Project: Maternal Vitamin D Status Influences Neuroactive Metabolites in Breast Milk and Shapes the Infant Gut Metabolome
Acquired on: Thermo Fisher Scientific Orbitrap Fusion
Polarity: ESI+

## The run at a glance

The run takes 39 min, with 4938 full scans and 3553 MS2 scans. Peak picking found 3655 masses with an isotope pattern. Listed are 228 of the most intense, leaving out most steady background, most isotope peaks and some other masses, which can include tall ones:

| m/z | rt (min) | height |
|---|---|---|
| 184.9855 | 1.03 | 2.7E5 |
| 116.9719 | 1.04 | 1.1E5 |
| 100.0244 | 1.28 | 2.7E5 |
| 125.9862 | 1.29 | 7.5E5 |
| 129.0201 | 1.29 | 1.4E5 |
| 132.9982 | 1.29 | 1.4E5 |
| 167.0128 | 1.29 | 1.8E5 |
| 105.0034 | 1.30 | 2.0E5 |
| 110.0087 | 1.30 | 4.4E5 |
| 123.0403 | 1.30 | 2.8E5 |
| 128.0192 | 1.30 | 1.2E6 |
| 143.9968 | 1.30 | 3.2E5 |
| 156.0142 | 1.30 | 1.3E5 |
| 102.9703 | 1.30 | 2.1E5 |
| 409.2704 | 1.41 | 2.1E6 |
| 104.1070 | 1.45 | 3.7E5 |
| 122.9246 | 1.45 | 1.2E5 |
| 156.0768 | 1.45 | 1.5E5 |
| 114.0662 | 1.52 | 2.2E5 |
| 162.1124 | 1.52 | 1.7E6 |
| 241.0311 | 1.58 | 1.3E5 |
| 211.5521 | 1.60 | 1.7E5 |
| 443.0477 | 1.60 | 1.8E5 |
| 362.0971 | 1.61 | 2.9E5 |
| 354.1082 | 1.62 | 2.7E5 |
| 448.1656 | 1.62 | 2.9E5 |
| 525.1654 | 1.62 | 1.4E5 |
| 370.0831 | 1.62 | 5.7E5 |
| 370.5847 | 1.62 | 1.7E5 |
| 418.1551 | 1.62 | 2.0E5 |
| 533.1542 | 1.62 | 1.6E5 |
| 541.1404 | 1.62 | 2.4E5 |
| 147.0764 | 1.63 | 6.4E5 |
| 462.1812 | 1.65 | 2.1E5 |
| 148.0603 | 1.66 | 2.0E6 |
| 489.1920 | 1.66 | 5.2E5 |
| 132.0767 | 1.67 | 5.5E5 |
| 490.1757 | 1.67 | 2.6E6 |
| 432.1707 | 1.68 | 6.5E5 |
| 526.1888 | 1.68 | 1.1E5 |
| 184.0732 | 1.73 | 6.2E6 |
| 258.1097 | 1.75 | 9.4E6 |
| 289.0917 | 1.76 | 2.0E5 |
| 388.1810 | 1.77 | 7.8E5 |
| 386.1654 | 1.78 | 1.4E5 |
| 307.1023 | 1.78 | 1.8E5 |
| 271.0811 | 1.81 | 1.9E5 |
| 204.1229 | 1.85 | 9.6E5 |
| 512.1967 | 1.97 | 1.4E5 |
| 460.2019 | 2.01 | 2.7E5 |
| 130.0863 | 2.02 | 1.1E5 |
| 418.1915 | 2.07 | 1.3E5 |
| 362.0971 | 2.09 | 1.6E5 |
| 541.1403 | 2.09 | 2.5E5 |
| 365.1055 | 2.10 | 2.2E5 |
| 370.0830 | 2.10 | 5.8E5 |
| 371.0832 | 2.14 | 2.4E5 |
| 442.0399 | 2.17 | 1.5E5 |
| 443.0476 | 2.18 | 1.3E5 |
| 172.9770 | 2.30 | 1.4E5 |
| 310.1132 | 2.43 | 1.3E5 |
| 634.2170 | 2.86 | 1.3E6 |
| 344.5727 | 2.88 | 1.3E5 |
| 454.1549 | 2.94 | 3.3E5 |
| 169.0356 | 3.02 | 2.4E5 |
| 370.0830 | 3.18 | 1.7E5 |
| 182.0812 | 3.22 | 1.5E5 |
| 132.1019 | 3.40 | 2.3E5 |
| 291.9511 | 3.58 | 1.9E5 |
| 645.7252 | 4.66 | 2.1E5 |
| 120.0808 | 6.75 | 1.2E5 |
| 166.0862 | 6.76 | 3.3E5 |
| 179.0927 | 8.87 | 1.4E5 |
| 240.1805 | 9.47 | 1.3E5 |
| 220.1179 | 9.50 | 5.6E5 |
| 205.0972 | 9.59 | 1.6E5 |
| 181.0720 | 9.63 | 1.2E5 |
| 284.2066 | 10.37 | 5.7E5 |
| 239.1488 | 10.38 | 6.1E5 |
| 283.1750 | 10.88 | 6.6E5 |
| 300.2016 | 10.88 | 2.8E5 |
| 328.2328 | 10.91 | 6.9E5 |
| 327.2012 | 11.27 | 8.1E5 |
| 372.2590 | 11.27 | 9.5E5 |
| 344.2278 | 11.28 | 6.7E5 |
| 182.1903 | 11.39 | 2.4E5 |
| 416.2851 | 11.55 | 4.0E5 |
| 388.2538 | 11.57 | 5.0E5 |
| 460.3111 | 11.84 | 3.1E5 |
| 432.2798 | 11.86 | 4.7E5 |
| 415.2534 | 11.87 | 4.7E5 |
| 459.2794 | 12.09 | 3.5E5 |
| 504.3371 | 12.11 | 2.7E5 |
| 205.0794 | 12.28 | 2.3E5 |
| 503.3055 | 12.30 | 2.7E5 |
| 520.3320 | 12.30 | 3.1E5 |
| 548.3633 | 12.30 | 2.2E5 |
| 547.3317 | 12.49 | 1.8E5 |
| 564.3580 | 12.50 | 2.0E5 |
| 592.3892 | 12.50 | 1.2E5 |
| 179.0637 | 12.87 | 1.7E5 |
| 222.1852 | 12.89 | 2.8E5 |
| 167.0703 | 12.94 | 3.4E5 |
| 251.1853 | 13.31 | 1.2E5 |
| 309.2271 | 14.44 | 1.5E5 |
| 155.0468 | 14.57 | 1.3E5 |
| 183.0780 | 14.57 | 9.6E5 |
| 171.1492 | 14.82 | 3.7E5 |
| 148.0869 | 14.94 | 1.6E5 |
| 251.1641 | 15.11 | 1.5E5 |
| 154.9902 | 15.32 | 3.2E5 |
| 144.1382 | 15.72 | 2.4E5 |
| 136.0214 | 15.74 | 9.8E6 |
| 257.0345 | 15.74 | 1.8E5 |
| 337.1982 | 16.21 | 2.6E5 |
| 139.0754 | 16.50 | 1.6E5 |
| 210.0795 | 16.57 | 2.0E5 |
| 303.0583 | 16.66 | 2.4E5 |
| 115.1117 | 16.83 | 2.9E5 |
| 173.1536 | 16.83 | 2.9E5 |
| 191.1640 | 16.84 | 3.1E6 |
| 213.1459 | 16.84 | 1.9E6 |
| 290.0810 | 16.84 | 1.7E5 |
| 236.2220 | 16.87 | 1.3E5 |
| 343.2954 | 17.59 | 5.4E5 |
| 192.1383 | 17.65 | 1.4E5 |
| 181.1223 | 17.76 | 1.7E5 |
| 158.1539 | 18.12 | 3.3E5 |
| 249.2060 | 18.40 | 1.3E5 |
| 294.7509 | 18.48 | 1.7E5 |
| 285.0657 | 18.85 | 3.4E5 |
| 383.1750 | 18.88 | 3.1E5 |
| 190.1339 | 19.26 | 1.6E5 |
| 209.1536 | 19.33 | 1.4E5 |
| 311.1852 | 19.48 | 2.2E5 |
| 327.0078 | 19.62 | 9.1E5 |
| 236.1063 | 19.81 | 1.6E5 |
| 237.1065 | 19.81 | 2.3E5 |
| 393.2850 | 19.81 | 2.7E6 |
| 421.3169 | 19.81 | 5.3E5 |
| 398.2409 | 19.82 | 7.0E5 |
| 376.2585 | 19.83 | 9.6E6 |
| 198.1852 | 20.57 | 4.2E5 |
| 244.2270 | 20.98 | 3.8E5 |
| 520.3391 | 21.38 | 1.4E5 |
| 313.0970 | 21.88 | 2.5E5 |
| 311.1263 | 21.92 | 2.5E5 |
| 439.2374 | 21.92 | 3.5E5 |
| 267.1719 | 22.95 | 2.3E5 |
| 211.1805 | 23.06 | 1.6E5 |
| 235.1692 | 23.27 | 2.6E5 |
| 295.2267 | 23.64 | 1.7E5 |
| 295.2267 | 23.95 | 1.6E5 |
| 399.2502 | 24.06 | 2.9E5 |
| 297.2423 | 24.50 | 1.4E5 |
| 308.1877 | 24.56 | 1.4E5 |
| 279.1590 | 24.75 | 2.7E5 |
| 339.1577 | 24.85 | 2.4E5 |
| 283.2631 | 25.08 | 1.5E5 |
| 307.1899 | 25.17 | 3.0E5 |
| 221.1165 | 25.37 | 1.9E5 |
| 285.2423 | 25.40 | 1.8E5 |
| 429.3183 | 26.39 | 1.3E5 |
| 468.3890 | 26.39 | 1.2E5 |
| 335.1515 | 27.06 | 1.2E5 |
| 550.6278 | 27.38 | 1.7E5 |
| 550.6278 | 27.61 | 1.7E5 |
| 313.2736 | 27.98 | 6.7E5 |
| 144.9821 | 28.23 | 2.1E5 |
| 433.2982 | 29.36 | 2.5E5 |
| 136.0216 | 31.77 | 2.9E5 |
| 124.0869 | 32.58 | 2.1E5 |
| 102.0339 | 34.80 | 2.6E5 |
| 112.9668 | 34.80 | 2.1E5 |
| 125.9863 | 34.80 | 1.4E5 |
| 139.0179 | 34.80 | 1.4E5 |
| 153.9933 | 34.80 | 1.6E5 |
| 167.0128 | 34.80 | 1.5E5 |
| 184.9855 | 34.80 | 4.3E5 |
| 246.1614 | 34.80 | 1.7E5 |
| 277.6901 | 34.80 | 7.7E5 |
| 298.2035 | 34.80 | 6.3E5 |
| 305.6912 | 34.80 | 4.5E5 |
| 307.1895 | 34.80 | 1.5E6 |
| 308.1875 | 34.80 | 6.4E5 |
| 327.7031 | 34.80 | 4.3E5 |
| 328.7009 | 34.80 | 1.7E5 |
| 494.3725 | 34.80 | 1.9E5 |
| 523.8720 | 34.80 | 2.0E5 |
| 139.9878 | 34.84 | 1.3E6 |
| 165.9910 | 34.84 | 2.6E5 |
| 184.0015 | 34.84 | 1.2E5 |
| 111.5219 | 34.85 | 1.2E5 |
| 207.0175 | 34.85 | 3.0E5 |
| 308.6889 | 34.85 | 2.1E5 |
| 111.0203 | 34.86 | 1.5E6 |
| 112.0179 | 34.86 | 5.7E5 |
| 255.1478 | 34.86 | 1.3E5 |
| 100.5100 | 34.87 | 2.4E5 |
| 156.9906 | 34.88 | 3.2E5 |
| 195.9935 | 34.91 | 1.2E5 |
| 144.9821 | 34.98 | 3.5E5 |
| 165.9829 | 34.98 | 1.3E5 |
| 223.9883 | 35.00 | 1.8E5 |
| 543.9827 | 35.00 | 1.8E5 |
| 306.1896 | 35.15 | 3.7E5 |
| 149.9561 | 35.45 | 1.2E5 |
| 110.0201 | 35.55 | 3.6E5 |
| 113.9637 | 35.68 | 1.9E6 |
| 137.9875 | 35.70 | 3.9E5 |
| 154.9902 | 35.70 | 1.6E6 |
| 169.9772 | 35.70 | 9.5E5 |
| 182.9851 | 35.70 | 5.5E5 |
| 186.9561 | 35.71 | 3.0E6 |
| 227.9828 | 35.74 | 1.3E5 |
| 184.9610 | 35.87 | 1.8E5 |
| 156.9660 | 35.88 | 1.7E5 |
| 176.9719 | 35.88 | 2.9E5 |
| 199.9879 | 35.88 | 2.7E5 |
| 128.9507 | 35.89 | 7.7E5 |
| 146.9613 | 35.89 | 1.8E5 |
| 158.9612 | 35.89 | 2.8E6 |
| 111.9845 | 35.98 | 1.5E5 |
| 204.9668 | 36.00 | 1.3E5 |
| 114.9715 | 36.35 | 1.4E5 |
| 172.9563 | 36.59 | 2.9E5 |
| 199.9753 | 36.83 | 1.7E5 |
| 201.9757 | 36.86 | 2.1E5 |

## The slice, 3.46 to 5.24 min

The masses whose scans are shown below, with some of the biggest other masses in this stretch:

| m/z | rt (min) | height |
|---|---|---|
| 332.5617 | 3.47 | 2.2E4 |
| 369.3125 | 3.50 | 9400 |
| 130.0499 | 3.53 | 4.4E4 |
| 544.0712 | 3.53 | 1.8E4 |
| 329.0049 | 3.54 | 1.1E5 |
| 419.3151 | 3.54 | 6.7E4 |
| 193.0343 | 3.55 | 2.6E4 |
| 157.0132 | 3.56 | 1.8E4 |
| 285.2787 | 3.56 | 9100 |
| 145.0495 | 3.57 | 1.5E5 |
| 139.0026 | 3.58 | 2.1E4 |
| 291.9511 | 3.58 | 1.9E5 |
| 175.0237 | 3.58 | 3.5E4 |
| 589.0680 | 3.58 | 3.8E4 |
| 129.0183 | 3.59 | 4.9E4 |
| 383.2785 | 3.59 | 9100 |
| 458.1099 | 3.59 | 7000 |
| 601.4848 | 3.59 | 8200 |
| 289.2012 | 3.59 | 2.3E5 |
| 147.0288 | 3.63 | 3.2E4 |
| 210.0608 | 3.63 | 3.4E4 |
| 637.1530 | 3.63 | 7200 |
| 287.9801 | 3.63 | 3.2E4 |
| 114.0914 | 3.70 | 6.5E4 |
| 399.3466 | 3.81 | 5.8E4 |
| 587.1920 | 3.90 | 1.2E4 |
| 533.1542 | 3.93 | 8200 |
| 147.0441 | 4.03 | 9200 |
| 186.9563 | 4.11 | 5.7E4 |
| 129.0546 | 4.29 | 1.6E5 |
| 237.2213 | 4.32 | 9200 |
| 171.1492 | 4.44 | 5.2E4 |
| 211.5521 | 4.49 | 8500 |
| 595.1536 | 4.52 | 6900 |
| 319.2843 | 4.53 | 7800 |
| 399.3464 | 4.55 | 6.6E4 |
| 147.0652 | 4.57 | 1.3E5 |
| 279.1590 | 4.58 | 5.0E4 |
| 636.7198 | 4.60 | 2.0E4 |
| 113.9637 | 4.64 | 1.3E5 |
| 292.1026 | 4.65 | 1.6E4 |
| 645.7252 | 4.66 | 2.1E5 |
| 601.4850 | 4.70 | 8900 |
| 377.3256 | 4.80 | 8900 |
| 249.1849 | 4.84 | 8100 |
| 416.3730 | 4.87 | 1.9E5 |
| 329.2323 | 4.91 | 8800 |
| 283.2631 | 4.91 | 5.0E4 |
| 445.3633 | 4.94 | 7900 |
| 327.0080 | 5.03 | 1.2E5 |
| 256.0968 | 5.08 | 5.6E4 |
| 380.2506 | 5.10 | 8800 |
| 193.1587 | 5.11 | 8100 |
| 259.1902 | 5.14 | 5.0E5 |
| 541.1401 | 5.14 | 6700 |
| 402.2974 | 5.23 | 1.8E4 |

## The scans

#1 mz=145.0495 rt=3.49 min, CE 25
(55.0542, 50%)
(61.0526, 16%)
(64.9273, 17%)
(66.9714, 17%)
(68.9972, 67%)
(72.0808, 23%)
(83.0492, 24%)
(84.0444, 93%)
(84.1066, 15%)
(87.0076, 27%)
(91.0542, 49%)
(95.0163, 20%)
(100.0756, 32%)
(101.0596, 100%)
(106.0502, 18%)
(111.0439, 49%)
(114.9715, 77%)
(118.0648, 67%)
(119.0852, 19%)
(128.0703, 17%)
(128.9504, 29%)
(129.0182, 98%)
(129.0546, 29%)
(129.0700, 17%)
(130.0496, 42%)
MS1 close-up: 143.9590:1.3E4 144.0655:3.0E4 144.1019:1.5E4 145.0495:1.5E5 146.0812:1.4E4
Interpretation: Ion formula probably C6H9O4+. May be an in-source fragment. Much of the strong signal is not assigned to this ion.

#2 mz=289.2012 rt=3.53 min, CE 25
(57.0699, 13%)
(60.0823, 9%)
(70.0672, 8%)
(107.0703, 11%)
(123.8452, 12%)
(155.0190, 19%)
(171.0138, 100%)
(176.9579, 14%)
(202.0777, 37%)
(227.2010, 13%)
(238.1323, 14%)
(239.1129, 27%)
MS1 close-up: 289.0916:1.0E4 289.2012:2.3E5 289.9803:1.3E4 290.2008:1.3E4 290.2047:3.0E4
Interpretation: Low-mass fragments fit 107.0703 C4H11O3+, 57.0699 C4H9+.

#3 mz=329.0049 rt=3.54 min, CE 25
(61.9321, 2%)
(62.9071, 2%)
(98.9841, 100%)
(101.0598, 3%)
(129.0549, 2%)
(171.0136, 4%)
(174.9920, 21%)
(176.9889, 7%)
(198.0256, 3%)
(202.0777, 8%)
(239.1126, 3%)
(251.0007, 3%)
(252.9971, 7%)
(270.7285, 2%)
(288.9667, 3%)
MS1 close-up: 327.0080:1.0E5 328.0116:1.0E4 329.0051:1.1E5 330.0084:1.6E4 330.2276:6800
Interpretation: Ion formula probably C9H19Cl3O4P+. What was isolated is the M+2 isotope of that ion.

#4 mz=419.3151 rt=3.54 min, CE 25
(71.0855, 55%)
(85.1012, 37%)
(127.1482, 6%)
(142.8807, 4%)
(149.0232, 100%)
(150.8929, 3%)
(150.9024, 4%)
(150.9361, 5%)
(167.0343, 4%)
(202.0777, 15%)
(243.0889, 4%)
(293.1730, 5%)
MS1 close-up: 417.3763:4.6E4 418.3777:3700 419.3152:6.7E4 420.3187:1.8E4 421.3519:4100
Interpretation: Composition C26H43O4+; not identified further. Class: Benzene and substituted derivatives.
Assigned peaks: 149.0232 C8H5O3+; 127.1482 C9H19+; 85.1012 C6H13+; 71.0855 C5H11+

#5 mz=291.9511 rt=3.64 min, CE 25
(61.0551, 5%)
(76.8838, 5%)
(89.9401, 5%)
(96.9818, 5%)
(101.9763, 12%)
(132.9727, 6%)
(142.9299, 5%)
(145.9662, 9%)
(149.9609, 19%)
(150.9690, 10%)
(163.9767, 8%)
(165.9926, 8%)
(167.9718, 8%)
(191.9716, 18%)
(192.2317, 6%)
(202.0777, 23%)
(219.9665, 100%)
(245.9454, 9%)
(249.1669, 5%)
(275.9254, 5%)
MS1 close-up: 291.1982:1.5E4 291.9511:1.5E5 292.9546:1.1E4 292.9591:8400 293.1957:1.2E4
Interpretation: Reads as inorganic or metal-containing ion.

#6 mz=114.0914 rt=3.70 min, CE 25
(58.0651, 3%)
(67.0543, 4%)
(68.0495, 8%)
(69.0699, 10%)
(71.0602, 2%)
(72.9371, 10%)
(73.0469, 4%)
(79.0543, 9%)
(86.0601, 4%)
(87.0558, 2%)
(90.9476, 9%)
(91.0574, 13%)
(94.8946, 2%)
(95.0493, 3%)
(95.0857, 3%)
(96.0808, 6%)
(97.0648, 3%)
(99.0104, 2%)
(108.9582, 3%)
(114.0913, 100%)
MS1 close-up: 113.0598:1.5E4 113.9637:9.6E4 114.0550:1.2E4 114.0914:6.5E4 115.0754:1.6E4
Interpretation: Ion C6H12NO+, likely [M+H]+ of C6H11NO; structure open. The spectrum may be mixed.

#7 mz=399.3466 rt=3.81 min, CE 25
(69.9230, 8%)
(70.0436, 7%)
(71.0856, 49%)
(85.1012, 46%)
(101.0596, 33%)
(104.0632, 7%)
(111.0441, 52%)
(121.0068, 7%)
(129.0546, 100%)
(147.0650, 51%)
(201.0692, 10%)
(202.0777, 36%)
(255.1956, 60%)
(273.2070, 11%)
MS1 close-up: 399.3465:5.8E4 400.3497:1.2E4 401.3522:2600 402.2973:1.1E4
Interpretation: Ion C24H47O4+, likely [M+H]+ of C24H46O4; structure open. Class: Fatty Acyls.
Assigned peaks: 273.2070 C15H29O4+; 255.1956 C15H27O3+; 147.0650 C6H11O4+; 129.0546 C6H9O3+; 111.0441 C6H7O2+; 101.0596 C5H9O2+; 85.1012 C6H13+; 71.0856 C5H11+
Structure candidates for C24H46O4 [M+H]+, most likely first: bis(7-methyloctyl) hexanedioate, CC(C)CCCCCCOC(=O)CCCCC(=O)OCCCCCCC(C)C: 0.21; bis(3,5,5-trimethylhexyl) hexanedioate, CC(CCOC(=O)CCCCC(=O)OCCC(C)CC(C)(C)C)CC(C)(C)C: 0.05; something else: 0.74

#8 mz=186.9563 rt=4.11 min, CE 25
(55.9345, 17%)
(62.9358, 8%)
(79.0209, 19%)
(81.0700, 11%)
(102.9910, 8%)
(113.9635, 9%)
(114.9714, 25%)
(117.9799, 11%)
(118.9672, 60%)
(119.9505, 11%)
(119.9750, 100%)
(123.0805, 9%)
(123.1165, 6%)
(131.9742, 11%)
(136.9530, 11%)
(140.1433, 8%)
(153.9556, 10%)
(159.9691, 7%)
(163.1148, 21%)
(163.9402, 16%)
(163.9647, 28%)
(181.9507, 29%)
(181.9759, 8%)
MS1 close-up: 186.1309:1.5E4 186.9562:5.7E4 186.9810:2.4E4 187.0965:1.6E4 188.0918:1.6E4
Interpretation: Reads as inorganic or metal-containing ion. The spectrum may be mixed.

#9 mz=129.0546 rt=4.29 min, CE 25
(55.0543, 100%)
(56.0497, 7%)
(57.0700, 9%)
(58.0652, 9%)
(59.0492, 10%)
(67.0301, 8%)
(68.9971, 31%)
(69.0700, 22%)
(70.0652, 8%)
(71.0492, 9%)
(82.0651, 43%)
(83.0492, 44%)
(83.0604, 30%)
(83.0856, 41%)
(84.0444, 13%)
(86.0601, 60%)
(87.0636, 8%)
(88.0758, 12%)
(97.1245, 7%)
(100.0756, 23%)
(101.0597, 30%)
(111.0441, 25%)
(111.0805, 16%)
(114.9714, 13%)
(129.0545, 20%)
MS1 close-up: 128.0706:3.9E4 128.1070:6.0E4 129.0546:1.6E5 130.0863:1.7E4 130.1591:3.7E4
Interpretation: Composition C6H9O3+; not identified further. May be an in-source fragment.
Assigned peaks: 129.0545 C6H9O3+ precursor; 111.0441 C6H7O2+ loss of H2O; 101.0597 C5H9O2+ loss of CO; 83.0492 C5H7O+ loss of CH2O2; 71.0492 C4H7O+ loss of C2H2O2; 68.9971 C3HO2+ loss of C3H8O; 59.0492 C3H7O+ loss of C3H2O2; 57.0700 C4H9+ loss of C2O3; 55.0543 C4H7+ loss of C2H2O3

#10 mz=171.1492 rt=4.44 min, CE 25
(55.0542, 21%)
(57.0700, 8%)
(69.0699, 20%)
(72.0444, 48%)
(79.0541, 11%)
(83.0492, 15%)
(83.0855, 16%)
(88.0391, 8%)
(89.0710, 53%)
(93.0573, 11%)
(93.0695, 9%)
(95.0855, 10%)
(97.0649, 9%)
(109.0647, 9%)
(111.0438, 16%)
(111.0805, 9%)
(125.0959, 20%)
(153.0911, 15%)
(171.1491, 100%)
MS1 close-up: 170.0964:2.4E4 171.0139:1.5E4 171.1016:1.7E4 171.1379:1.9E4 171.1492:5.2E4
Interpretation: Ion C9H19N2O+, likely [M+H]+ of C9H18N2O; structure open.
Assigned peaks: 171.1491 C9H19N2O+ precursor; 125.0959 C8H13O+ loss of CH6N2; 111.0805 C7H11O+ loss of C2H8N2; 97.0649 C6H9O+ loss of C3H10N2; 95.0855 C7H11+ loss of C2H8N2O; 93.0695 C7H9+; 93.0573 C6H7N+•; 89.0710 C3H9N2O+ loss of C6H10; 83.0855 C6H11+ loss of C3H8N2O; 83.0492 C5H7O+ loss of C4H12N2; 79.0541 C6H7+; 72.0444 C3H6NO+ loss of C6H13N; 69.0699 C5H9+; 57.0700 C4H9+; 55.0542 C4H7+
Structure candidates for C9H18N2O [M+H]+, most likely first: 3-Cyclohexyl-1,1-dimethylurea, CN(C)C(=O)NC1CCCCC1: 0.31; something else: 0.69

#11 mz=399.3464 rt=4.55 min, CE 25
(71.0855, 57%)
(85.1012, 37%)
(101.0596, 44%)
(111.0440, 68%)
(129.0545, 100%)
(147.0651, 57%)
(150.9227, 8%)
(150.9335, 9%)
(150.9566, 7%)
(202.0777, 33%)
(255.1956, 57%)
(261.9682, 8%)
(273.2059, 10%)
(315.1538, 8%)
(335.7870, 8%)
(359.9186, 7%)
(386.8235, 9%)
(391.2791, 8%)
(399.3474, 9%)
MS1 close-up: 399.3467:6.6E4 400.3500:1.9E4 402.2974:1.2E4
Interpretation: Ion C24H47O4+, likely [M+H]+ of C24H46O4; structure open. Class: Fatty Acyls.
Assigned peaks: 399.3474 C24H47O4+ precursor; 273.2059 C15H29O4+; 255.1956 C15H27O3+; 147.0651 C6H11O4+; 129.0545 C6H9O3+; 111.0440 C6H7O2+; 101.0596 C5H9O2+; 85.1012 C6H13+; 71.0855 C5H11+
Structure candidates for C24H46O4 [M+H]+, most likely first: bis(7-methyloctyl) hexanedioate, CC(C)CCCCCCOC(=O)CCCCC(=O)OCCCCCCC(C)C: 0.21; bis(3,5,5-trimethylhexyl) hexanedioate, CC(CCOC(=O)CCCCC(=O)OCCC(C)CC(C)(C)C)CC(C)(C)C: 0.05; something else: 0.74

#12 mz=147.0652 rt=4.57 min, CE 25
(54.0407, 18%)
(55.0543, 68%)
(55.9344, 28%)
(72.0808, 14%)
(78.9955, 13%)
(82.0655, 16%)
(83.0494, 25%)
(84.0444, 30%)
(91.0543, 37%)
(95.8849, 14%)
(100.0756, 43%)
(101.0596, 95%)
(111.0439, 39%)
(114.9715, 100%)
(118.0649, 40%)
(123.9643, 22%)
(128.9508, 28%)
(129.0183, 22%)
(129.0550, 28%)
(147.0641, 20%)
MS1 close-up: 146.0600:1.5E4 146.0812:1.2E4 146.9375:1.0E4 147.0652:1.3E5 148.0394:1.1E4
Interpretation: Composition C6H11O4+; not identified further. Much of the strong signal is not assigned to this ion.

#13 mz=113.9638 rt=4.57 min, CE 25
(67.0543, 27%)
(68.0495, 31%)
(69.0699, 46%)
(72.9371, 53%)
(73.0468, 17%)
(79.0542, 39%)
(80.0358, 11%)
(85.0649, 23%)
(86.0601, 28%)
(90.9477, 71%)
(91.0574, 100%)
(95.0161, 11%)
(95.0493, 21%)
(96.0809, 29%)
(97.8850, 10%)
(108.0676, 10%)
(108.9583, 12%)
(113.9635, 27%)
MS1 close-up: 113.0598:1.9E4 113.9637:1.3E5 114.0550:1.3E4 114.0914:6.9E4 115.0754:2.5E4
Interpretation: Unassigned.

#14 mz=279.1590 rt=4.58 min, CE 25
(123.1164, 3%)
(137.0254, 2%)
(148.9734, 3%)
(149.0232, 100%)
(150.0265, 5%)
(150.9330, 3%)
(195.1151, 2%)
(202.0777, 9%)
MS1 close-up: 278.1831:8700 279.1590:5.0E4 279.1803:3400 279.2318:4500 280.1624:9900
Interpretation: Formula candidates: C16H23O4+ 0.67.

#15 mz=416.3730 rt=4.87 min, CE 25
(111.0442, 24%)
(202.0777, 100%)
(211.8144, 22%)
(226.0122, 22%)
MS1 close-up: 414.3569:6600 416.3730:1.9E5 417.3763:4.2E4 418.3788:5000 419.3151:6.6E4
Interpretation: Ion formula probably C24H50NO4+.

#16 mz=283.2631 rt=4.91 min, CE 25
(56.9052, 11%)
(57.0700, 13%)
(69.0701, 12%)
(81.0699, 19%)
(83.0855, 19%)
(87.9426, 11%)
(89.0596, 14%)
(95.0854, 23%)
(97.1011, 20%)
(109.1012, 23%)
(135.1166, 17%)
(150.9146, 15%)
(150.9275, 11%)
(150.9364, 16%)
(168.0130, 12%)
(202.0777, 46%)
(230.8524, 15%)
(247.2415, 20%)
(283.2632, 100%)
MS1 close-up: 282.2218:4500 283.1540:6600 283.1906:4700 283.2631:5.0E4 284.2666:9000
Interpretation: Ion formula probably C18H35O2+.
Assigned peaks: 283.2632 C18H35O2+ precursor; 247.2415 C18H31+ loss of 2 H2O; 135.1166 C10H15+; 109.1012 C8H13+; 97.1011 C7H13+; 95.0854 C7H11+; 83.0855 C6H11+; 81.0699 C6H9+; 69.0701 C5H9+; 57.0700 C4H9+
Structure candidates for C18H34O2 [M+H]+, most likely first: 5-tetradecyloxolan-2-one, CCCCCCCCCCCCCCC1CCC(=O)O1: 0.18; 9E-hexadecenyl acetate, CCCCCCC=CCCCCCCCCOC(C)=O: 0.03; something else: 0.79

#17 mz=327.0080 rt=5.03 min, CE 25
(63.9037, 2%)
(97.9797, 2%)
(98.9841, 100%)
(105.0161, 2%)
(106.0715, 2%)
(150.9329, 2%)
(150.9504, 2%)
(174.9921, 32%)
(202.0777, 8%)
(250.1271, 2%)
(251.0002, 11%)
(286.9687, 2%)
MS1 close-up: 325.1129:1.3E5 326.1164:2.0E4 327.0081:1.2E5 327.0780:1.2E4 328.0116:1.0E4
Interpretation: Ion formula probably C9H19Cl3O4P+.
Structure candidates for C9H18Cl3O4P [M+H]+, most likely first: Tris(2-chloropropyl) phosphate, CC(Cl)COP(=O)(OCC(C)Cl)OCC(C)Cl: 0.22; Tris(1-chloro-2-propyl)phosphate, CC(CCl)OP(=O)(OC(C)CCl)OC(C)CCl: 0.17; bis(1-chloropropan-2-yl) 2-chloropropyl phosphate, CC(Cl)COP(=O)(OC(C)CCl)OC(C)CCl: 0.06; 1-chloropropan-2-yl bis(2-chloropropyl) phosphate, CC(Cl)COP(=O)(OCC(C)Cl)OC(C)CCl: 0.04; Tris(3-chloropropyl) phosphate, O=P(OCCCCl)(OCCCCl)OCCCCl: 0.04; something else: 0.47

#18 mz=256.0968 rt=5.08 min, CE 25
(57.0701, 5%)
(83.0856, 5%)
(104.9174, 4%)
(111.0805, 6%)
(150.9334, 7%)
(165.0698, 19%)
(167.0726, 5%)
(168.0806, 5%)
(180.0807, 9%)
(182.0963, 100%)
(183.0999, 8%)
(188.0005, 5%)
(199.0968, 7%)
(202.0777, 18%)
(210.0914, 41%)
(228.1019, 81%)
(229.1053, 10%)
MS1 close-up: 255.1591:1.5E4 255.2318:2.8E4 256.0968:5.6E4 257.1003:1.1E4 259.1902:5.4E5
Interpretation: Ion C15H14NO3+, likely [M+H]+ of C15H13NO3; structure open.
Assigned peaks: 228.1019 C14H14NO2+ loss of CO; 210.0914 C14H12NO+ loss of CH2O2; 182.0963 C13H12N+ loss of C2H2O3; 180.0807 C13H10N+ loss of C2H4O3; 168.0806 C12H10N+ loss of C3H4O3; 165.0698 C13H9+ loss of C2H5NO3
Structure candidates for C15H13NO3 [M+H]+, most likely first: O=Cc1ccc2n1C(Cc1ccccc1)C(=O)OC2: 0.18; something else: 0.82

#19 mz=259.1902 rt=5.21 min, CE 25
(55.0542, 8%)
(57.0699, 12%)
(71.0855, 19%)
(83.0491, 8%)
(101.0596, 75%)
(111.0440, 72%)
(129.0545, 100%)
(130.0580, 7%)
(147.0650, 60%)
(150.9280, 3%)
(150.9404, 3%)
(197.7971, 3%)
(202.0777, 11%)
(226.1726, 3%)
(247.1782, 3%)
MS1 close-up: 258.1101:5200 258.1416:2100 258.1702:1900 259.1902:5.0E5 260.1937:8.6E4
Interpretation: [M+H]+ of C14H26O4; probably Mono(2-ethylhexyl) adipate, CCCCC(CC)COC(=O)CCCCC(=O)O or a near isomer. Class: Fatty Acyls.
Assigned peaks: 147.0650 C6H11O4+; 129.0545 C6H9O3+; 111.0440 C6H7O2+; 101.0596 C5H9O2+; 83.0491 C5H7O+; 71.0855 C5H11+; 57.0699 C4H9+; 55.0542 C4H7+
Structure candidates for C14H26O4 [M+H]+, most likely first: Mono(2-ethylhexyl) adipate, CCCCC(CC)COC(=O)CCCCC(=O)O: 0.20; Diisobutyl adipate, CC(C)COC(=O)CCCCC(=O)OCC(C)C: 0.04; something else: 0.76

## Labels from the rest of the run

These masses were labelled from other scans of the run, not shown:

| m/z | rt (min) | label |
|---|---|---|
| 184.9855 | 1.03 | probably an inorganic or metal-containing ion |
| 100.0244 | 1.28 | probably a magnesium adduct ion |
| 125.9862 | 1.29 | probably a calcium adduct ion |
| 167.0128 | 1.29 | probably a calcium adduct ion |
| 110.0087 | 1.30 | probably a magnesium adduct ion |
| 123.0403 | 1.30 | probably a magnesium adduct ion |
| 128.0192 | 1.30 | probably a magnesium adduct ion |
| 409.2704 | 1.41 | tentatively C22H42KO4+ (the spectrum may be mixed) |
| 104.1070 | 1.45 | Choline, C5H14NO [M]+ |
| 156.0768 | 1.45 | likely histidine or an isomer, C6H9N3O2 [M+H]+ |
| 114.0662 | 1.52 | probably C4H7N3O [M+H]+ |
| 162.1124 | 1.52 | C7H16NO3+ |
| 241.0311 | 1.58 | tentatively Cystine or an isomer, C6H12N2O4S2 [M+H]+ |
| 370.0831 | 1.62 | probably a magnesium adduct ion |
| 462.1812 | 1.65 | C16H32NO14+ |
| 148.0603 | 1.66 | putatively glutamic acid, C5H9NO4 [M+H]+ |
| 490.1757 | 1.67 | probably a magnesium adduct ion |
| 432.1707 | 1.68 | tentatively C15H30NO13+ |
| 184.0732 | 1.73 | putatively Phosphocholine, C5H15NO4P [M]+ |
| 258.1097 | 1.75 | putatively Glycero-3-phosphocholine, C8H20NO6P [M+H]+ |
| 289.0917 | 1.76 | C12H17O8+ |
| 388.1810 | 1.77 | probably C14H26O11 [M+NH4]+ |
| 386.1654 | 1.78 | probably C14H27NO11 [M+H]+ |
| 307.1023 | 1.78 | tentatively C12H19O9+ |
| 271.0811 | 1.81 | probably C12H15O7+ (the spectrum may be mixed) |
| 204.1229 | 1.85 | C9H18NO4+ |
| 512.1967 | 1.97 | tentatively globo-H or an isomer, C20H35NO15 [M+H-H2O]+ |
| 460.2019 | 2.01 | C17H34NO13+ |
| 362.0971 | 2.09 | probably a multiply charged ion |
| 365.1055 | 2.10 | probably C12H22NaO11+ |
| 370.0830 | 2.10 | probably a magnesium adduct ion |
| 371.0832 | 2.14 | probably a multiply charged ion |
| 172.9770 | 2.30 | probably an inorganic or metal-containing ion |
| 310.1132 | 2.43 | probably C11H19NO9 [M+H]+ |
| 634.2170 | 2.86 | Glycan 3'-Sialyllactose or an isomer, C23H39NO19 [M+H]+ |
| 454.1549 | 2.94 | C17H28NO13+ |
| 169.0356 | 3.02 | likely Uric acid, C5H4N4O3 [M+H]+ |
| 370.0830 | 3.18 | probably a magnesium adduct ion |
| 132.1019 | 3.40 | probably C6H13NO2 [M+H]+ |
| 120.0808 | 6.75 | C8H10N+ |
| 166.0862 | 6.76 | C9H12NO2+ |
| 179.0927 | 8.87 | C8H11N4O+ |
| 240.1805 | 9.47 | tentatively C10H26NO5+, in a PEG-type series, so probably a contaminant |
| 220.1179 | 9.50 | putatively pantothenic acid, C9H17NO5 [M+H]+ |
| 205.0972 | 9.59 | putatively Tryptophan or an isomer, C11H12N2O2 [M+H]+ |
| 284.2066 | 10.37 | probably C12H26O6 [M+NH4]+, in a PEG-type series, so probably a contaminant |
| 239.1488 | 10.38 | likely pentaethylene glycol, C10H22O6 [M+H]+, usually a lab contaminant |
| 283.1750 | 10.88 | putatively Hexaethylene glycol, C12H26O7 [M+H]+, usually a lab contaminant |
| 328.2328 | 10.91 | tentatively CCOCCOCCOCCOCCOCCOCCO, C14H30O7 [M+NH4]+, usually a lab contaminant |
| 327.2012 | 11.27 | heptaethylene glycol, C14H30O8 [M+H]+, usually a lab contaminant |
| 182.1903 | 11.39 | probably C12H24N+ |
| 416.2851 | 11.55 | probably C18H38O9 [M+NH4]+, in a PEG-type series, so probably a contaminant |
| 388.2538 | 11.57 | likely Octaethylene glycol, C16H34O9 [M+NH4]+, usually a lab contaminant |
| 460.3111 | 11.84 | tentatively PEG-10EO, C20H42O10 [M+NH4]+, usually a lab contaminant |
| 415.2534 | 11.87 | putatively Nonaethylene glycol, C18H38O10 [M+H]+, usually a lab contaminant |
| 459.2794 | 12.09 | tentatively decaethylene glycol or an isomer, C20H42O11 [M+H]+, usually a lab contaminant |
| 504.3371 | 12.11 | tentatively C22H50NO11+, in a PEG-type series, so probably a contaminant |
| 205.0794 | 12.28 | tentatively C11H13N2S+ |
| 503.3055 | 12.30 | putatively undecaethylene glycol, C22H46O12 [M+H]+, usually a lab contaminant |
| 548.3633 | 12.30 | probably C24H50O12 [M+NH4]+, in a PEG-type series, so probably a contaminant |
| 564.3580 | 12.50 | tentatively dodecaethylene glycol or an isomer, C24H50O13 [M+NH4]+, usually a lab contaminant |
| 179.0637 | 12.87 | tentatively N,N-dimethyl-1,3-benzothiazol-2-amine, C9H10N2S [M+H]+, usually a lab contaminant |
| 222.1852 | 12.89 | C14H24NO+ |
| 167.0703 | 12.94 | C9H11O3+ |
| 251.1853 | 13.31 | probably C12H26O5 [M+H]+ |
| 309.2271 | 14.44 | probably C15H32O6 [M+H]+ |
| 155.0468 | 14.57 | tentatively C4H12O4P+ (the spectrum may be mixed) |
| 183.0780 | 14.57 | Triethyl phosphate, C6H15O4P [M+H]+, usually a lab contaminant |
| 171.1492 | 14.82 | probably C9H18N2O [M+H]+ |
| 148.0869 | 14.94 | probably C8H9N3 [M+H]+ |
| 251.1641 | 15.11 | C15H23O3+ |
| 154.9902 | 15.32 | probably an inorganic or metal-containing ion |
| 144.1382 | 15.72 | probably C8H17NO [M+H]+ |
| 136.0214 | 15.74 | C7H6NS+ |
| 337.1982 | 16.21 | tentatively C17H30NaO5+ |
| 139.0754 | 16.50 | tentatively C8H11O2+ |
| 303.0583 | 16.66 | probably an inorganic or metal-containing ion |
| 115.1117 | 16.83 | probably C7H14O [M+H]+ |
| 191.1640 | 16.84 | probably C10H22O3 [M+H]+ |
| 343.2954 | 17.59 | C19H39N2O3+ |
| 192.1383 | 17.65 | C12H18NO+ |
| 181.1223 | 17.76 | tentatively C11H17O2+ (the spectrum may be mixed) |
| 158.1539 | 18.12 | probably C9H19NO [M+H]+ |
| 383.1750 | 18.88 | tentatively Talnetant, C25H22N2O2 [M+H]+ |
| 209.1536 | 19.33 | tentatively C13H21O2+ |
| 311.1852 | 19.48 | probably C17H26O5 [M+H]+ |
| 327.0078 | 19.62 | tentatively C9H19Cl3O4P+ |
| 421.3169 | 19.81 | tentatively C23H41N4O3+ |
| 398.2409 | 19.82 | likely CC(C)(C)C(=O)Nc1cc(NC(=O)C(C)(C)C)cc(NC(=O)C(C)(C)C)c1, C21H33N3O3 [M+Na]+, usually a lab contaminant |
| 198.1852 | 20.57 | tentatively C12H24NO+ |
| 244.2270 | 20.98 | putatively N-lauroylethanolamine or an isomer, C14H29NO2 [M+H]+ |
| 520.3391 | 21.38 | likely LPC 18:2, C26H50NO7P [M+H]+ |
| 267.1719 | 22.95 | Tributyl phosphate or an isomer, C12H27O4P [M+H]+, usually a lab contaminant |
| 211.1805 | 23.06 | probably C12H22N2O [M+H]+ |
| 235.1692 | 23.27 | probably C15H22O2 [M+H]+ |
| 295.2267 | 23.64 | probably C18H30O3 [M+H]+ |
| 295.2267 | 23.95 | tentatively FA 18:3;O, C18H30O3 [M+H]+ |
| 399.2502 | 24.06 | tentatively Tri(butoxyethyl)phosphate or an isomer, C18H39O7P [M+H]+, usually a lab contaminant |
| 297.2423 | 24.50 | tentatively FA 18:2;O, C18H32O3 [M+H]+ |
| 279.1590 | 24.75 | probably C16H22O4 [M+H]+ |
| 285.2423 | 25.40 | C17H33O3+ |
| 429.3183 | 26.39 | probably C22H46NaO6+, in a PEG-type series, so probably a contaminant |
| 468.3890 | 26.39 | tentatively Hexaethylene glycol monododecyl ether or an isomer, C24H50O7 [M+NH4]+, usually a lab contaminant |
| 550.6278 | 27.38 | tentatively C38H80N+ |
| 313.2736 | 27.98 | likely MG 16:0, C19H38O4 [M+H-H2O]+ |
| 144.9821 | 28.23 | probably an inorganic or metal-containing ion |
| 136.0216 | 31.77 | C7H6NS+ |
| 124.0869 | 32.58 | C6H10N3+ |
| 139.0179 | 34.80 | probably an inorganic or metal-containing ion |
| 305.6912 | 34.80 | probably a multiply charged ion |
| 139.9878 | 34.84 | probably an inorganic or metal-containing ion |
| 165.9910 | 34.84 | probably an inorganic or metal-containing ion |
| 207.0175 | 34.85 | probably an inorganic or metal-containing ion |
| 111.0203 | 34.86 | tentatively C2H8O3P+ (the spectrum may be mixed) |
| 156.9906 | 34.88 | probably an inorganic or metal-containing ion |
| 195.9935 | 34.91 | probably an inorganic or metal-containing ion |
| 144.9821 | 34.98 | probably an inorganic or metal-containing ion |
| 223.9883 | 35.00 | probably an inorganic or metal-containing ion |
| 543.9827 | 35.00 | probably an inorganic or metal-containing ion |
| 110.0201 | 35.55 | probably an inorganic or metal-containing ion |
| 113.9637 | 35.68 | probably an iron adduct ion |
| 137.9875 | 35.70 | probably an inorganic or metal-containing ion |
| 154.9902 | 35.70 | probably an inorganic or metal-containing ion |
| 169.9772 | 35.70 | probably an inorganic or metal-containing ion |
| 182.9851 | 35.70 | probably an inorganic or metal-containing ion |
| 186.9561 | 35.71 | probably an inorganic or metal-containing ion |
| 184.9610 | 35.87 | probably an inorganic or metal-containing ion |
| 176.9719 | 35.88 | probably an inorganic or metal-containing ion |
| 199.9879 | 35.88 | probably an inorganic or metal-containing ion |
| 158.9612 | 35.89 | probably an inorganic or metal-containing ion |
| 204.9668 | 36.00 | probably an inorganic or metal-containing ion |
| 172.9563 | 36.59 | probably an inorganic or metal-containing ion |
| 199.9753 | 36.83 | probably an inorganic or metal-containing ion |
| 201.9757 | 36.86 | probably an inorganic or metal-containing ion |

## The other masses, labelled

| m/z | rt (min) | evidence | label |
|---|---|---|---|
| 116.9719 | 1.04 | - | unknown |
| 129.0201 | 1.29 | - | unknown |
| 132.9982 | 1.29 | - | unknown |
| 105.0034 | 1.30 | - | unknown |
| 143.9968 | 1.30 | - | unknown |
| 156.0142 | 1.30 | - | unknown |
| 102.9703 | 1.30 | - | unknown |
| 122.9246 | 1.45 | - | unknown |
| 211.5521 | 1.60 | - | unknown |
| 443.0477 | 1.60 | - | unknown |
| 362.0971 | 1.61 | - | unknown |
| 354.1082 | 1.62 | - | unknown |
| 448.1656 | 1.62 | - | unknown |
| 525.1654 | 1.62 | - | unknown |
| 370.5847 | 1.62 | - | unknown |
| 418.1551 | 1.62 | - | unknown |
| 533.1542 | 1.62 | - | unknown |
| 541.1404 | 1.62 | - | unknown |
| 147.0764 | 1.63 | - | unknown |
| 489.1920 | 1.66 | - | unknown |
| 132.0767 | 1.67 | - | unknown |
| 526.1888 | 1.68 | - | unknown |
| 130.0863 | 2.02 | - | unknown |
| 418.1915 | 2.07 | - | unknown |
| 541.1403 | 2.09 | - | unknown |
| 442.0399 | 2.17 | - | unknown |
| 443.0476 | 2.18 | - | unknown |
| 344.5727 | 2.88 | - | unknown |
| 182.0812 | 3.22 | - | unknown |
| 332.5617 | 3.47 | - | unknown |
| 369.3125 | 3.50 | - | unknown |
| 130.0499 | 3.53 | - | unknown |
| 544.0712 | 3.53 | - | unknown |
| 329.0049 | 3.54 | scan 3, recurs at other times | perhaps an isotope peak of C9H19Cl3O4P+ (perhaps background, or a peak's tail) |
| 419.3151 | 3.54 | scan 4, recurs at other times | C26H43O4+ (perhaps background, or a peak's tail) |
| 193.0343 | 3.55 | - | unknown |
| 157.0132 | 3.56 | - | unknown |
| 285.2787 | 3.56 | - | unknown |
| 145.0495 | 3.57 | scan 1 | tentatively C6H9O4+ (the spectrum may be mixed) |
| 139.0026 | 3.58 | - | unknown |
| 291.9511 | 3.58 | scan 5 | probably an inorganic or metal-containing ion |
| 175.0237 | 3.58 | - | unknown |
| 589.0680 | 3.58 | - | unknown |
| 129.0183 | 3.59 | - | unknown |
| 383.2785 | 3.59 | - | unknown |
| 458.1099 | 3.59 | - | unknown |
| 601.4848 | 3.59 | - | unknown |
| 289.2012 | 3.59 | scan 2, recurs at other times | unknown (perhaps background, or a peak's tail) |
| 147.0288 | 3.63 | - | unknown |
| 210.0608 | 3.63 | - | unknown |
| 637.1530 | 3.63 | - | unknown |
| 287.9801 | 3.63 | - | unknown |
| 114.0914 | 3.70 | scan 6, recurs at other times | probably C6H11NO [M+H]+ (the spectrum may be mixed) (perhaps background, or a peak's tail) |
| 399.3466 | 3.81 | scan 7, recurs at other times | probably C24H46O4 [M+H]+ (perhaps background, or a peak's tail) |
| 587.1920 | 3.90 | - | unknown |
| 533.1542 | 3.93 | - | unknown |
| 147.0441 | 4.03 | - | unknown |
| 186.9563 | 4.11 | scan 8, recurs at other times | probably an inorganic or metal-containing ion (perhaps background, or a peak's tail) |
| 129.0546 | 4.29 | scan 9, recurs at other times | C6H9O3+ (perhaps background, or a peak's tail) |
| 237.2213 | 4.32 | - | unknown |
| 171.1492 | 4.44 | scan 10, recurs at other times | probably C9H18N2O [M+H]+ (perhaps background, or a peak's tail) |
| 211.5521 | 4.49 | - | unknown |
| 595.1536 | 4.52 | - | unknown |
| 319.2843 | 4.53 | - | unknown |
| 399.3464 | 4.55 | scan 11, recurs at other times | probably C24H46O4 [M+H]+ (perhaps background, or a peak's tail) |
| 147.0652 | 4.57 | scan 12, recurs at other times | probably C6H11O4+ (the spectrum may be mixed) (perhaps background, or a peak's tail) |
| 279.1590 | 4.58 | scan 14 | unknown |
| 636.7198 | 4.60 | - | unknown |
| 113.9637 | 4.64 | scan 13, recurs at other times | unknown (perhaps background, or a peak's tail) |
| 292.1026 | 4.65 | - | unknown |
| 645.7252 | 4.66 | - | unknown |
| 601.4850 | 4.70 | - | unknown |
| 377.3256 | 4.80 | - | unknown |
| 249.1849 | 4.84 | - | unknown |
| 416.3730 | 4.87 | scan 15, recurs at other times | tentatively C24H50NO4+ (perhaps background, or a peak's tail) |
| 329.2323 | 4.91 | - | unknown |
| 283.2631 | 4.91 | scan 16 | tentatively C18H35O2+ |
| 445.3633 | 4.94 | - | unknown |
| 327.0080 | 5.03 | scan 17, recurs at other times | tentatively C9H19Cl3O4P+ (perhaps background, or a peak's tail) |
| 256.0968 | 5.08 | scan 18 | probably C15H13NO3 [M+H]+ |
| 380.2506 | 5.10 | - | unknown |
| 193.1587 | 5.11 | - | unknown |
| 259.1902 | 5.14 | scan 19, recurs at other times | likely Mono(2-ethylhexyl) adipate or an isomer, C14H26O4 [M+H]+, usually a lab contaminant (perhaps background, or a peak's tail) |
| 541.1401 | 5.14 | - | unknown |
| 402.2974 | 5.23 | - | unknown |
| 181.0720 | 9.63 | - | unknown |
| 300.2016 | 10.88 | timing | probably [M+NH4]+ of the molecule that gives 283.1750 (putatively Hexaethylene glycol), usually a lab contaminant |
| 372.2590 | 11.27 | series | probably an ethoxylated polymer, in a series 44.026 Da apart in neutral mass |
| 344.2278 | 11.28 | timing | probably [M+NH4]+ of the molecule that gives 327.2012 (heptaethylene glycol), usually a lab contaminant |
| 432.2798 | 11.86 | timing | probably [M+NH4]+ of the molecule that gives 415.2534 (putatively Nonaethylene glycol), usually a lab contaminant |
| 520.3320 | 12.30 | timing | probably [M+NH4]+ of the molecule that gives 503.3055 (putatively undecaethylene glycol), usually a lab contaminant |
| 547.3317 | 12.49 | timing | probably [M+H]+ of the molecule that gives 564.3580 (tentatively dodecaethylene glycol or an isomer), usually a lab contaminant |
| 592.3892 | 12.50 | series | probably an ethoxylated polymer, in a series 44.026 Da apart in neutral mass |
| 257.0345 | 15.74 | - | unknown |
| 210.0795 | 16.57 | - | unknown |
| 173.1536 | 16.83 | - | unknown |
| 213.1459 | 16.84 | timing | probably [M+Na]+ of the molecule that gives 191.1640 (C10H22O3) |
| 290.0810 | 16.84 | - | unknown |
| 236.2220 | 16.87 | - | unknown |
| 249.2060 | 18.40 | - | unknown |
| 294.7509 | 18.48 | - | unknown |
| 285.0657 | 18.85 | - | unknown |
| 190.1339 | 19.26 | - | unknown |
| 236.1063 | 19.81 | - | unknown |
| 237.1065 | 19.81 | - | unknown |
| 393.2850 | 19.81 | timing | probably [M+NH4]+ of the molecule that gives 398.2409 (C21H33N3O3), usually a lab contaminant |
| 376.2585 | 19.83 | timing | probably [M+H]+ of the molecule that gives 398.2409 (C21H33N3O3), usually a lab contaminant |
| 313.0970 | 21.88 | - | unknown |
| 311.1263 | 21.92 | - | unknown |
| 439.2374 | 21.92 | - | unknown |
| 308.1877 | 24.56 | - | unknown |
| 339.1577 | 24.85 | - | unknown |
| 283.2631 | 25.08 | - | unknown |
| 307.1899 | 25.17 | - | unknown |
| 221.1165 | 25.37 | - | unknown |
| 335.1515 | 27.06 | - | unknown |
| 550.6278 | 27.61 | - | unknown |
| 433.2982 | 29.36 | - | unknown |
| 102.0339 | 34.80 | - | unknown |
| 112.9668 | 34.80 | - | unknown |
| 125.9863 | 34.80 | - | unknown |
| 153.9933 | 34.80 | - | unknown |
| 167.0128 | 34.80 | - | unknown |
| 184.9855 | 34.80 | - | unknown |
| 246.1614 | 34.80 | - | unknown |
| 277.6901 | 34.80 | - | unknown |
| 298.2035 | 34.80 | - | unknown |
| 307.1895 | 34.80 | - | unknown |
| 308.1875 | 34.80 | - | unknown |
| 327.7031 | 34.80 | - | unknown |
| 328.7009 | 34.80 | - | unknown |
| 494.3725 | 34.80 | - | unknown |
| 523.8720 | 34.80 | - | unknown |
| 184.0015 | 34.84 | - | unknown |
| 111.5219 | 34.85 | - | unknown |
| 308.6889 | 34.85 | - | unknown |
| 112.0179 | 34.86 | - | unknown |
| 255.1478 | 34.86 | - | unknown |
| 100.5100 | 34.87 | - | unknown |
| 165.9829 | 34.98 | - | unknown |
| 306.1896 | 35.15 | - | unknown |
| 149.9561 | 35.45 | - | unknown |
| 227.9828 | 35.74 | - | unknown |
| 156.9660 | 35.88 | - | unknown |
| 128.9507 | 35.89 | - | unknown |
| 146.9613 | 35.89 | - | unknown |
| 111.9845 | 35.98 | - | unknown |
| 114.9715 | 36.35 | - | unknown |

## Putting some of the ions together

- At 10.88 min, 2 masses probably come from one molecule, putatively Hexaethylene glycol (C12H26O7), usually a lab contaminant: 283.1750 [M+H]+ and 300.2016 [M+NH4]+.
- At 11.27 min, 2 masses probably come from one molecule, heptaethylene glycol (C14H30O8), usually a lab contaminant: 327.2012 [M+H]+ and 344.2278 [M+NH4]+.
- At 11.87 min, 2 masses probably come from one molecule, putatively Nonaethylene glycol (C18H38O10), usually a lab contaminant: 415.2534 [M+H]+ and 432.2798 [M+NH4]+.
- At 12.30 min, 2 masses probably come from one molecule, putatively undecaethylene glycol (C22H46O12), usually a lab contaminant: 503.3055 [M+H]+ and 520.3320 [M+NH4]+.
- At 12.50 min, 2 masses probably come from one molecule, tentatively dodecaethylene glycol or an isomer (C24H50O13), usually a lab contaminant: 564.3580 [M+NH4]+ and 547.3317 [M+H]+.
- At 16.84 min, 2 masses probably come from one molecule, C10H22O3: 191.1640 [M+H]+ and 213.1459 [M+Na]+.
- At 19.82 min, 3 masses probably come from one molecule, likely CC(C)(C)C(=O)Nc1cc(NC(=O)C(C)(C)C)cc(NC(=O)C(C)(C)C)c1 (C21H33N3O3), usually a lab contaminant: 398.2409 [M+Na]+, 376.2585 [M+H]+ and 393.2850 [M+NH4]+.